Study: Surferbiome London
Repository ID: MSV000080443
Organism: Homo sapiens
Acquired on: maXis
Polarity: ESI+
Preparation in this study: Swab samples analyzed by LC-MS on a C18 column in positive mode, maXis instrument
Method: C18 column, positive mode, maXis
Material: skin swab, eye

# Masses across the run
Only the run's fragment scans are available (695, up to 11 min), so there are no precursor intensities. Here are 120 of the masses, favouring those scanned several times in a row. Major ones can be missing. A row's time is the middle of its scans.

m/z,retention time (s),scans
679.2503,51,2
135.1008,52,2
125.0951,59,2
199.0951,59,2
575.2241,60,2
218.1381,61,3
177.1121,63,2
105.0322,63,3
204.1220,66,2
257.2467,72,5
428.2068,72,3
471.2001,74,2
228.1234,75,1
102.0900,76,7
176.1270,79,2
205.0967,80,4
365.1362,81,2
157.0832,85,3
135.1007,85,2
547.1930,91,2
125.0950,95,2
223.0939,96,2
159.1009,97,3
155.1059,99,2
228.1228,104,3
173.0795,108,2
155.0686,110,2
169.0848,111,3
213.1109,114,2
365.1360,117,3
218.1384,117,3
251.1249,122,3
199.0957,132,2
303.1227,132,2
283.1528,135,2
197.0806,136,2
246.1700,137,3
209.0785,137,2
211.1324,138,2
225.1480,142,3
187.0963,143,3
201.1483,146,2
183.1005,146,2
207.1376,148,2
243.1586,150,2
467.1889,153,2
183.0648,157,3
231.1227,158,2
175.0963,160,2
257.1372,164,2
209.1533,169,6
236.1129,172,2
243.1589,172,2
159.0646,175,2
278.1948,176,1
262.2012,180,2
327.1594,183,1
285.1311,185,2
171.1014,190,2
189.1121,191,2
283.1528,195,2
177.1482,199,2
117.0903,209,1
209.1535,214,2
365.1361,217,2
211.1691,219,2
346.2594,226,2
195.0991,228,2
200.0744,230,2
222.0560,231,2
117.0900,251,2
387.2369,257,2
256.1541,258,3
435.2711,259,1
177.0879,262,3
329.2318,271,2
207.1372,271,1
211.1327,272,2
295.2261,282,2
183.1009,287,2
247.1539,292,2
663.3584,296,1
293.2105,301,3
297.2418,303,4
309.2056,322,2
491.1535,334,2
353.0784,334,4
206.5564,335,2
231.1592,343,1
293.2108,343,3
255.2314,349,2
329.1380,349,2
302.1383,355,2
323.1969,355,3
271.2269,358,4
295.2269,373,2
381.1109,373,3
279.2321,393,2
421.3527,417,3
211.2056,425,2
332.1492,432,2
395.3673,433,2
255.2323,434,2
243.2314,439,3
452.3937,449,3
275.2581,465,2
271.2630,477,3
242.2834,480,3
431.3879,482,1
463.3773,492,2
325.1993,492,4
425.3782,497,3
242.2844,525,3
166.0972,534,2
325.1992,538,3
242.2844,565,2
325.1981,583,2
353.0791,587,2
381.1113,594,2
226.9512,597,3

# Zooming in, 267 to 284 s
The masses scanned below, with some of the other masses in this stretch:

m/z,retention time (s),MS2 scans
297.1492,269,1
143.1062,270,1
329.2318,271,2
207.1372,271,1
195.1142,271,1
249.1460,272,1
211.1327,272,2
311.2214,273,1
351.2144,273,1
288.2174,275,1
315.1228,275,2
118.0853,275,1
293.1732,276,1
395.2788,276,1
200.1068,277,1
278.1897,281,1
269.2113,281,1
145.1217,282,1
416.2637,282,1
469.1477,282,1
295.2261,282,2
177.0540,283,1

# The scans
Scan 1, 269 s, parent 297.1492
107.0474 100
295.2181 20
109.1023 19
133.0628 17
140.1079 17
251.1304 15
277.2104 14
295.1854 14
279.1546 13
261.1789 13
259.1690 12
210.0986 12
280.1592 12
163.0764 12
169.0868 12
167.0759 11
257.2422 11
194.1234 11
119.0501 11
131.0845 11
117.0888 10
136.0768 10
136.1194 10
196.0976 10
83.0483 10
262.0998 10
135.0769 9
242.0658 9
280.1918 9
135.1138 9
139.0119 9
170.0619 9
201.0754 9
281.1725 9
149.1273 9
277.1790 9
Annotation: Ion formula C19H21O3+; adduct and structure open. This scan alone may not settle the call. Much of the strong signal is not assigned to this ion.

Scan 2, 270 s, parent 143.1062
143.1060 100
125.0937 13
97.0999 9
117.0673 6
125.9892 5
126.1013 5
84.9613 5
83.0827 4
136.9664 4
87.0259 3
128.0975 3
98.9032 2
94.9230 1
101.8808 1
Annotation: Ion formula C8H15O2+; adduct and structure open. This scan alone may not settle the call.

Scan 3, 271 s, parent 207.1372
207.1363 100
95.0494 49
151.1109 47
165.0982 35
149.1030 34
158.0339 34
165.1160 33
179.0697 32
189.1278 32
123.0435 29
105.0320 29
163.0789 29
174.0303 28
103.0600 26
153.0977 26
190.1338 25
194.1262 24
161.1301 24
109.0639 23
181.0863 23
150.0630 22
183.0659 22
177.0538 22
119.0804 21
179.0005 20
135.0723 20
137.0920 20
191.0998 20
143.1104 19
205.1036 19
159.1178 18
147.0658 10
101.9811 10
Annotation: Tentative composition C13H19O2+.

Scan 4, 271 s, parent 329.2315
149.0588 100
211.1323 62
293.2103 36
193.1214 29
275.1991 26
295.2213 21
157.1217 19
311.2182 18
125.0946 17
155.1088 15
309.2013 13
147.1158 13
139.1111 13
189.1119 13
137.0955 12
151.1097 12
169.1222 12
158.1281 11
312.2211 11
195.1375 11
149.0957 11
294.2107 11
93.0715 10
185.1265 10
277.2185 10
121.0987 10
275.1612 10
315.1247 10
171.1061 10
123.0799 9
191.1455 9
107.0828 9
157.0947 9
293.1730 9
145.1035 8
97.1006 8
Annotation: Tentative composition C18H33O5+. Estimated probability 0.79.
Annotated peaks: 97.1006 = C7H13+ | 123.0799 = C8H11O+ | 137.0955 = C9H13O+ | 139.1111 = C9H15O+ | 147.1158 = C11H15+ | 149.0588 = C9H9O2+ | 149.0957 = C10H13O+ | 157.1217 = C9H17O2+ | 169.1222 = C10H17O2+ | 189.1119 = C9H17O4+ | 195.1375 = C12H19O2+ | 211.1323 = C12H19O3+ | 275.1991 = C18H27O2+ | 293.2103 = C18H29O3+

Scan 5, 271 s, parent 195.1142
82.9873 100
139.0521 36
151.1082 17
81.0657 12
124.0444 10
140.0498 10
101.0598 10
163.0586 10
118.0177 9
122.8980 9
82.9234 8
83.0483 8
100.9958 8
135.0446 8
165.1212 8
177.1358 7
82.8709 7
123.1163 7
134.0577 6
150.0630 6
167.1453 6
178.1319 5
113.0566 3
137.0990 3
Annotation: Tentative composition C8H20O3P+. This spectrum alone may not be enough to confirm it. Much of the strong signal is not assigned to this ion.

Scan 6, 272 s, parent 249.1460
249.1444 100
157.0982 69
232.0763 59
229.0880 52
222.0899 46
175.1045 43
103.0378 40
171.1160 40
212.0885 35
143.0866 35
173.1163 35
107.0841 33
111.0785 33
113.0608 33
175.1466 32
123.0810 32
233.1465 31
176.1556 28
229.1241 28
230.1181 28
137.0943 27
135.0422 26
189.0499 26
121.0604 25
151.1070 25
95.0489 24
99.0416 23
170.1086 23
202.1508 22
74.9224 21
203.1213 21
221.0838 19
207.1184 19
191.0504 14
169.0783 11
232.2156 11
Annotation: Tentative composition C13H22NaO3+. Another ion of the same compound would help confirm this.

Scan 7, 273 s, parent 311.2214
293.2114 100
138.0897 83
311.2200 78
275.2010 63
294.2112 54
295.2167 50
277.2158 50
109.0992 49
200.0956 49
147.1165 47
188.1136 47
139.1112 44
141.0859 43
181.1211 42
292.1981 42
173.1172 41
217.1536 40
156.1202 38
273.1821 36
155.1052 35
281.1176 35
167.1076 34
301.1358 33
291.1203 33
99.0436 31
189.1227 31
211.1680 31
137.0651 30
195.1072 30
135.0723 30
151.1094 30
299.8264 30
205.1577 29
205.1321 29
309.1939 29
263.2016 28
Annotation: Ion formula C18H31O4+; adduct and structure open. Much of the strong signal is not assigned to this ion.

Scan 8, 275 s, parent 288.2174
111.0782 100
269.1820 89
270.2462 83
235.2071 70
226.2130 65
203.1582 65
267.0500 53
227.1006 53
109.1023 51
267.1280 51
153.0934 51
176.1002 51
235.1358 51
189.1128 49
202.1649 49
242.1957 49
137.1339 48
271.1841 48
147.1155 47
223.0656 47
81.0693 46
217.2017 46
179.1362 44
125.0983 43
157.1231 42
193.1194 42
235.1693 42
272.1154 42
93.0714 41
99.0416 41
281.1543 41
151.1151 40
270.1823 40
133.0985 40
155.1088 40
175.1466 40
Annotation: Tentative composition C15H30NO4+. Much of the strong signal is not assigned to this ion.

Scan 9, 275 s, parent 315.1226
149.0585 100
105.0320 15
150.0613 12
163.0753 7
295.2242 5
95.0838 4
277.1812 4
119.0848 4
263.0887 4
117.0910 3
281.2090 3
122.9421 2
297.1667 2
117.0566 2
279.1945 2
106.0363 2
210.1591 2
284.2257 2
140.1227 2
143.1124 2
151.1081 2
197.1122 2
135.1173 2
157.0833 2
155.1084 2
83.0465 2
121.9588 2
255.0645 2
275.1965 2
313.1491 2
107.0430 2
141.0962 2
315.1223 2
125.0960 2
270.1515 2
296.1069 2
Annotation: Likely Diethylene glycol dibenzoate, O=C(OCCOCCOC(=O)c1ccccc1)c1ccccc1 (C18H18O5, [M+H]+). This scan alone may not settle the call. Estimated probability 0.78.
Chance of each structure for C18H18O5 [M+H]+: Diethylene glycol dibenzoate, O=C(OCCOCCOC(=O)c1ccccc1)c1ccccc1, p=0.78 | none of these, p=0.22
Annotated peaks: 149.0585 = C9H9O2+ | 163.0753 = C10H11O2+ | 315.1223 = precursor

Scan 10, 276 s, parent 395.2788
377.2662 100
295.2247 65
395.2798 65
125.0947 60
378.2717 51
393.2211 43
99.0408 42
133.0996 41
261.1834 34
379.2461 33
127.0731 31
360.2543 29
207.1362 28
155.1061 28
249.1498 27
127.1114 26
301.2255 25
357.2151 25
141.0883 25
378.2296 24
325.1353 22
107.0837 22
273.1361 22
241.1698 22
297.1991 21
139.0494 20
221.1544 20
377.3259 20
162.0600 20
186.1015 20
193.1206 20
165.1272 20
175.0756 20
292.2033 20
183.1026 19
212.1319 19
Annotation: Tentative composition C23H39O5+.

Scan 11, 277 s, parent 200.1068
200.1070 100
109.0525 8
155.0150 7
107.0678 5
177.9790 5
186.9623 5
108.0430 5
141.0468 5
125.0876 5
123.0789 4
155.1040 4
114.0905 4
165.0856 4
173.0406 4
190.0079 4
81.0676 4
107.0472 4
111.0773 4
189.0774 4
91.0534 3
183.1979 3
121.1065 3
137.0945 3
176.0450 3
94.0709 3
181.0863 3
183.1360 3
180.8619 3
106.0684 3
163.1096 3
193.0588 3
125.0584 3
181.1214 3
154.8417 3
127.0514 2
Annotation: Tentative composition C13H14NO+.

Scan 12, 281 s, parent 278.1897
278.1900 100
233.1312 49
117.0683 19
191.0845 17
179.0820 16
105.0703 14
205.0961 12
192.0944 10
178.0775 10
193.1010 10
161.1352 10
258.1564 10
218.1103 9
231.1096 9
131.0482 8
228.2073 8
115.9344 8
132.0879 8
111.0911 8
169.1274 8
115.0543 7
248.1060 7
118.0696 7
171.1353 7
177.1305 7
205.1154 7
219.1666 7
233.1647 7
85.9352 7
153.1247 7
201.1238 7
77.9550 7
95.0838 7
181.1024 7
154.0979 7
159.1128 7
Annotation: Ion formula C20H24N+; adduct and structure open.

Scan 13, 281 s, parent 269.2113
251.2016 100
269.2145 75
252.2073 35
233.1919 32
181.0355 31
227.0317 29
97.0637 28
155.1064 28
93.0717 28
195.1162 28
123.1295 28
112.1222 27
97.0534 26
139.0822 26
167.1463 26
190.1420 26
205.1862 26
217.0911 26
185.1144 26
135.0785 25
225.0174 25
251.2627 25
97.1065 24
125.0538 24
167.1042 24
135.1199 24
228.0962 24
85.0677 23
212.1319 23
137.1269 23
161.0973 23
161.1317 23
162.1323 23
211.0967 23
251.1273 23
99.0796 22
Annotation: Small ions: 155.1064 C9H15O2+. No formula scored well. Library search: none.

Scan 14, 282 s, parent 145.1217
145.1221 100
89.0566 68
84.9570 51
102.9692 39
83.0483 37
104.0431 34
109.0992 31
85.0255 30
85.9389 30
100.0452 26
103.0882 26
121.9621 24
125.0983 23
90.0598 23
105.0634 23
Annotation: Ion formula C8H17O2+; adduct and structure open. This scan alone may not settle the call. Much of the strong signal is not assigned to this ion.

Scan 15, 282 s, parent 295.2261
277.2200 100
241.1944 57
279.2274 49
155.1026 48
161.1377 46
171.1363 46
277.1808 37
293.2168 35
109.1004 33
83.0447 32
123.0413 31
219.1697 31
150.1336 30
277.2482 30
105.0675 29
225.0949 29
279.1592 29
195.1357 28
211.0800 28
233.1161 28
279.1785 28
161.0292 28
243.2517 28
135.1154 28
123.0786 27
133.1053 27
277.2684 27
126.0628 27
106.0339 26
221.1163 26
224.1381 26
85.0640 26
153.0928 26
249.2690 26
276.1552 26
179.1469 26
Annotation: Ion formula C18H31O3+; adduct and structure open. This scan alone may not settle the call. Much of the strong signal is not assigned to this ion.

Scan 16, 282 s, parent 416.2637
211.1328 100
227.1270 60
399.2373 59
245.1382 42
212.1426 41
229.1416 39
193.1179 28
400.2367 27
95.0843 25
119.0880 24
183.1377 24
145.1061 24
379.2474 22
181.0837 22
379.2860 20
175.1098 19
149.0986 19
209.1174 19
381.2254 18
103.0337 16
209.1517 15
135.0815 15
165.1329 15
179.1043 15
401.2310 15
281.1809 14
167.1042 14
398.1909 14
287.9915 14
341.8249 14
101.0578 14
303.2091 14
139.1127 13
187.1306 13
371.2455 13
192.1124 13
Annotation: Losses from the precursor: H2O + NH3 to 381.2254. Small ions: 95.0843 C7H11+. No formula scored well. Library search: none.

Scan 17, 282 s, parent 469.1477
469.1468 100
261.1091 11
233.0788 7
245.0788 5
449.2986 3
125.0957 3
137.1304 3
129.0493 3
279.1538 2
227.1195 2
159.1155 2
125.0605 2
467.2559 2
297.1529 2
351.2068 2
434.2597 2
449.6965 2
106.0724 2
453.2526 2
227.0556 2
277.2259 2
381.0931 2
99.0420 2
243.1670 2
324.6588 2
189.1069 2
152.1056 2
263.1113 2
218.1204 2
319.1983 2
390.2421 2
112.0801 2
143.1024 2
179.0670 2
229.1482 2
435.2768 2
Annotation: Tentative composition C23H26NaO9+.

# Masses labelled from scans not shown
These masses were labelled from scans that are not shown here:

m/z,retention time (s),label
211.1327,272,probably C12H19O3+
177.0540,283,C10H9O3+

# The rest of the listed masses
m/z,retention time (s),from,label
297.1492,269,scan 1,probably C19H21O3+ (the spectrum may be mixed)
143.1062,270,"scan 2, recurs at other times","probably C8H15O2+ (perhaps background, or a peak's tail)"
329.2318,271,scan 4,tentatively C18H33O5+
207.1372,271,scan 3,tentatively C13H19O2+
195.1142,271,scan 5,tentatively C8H20O3P+ (the spectrum may be mixed)
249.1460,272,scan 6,tentatively C13H22NaO3+
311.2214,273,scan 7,probably C18H31O4+ (the spectrum may be mixed)
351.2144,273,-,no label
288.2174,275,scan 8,tentatively C15H30NO4+ (the spectrum may be mixed)
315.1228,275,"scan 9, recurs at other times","likely Diethylene glycol dibenzoate, C18H18O5 [M+H]+, usually a lab contaminant (perhaps background, or a peak's tail)"
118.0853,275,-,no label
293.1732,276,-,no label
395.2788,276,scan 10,tentatively C23H39O5+
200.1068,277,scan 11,tentatively C13H14NO+
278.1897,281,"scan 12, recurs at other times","probably C20H24N+ (perhaps background, or a peak's tail)"
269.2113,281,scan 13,no label
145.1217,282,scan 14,probably C8H17O2+ (the spectrum may be mixed)
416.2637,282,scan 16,no label
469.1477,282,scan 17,tentatively C23H26NaO9+
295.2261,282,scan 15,probably C18H31O3+ (the spectrum may be mixed)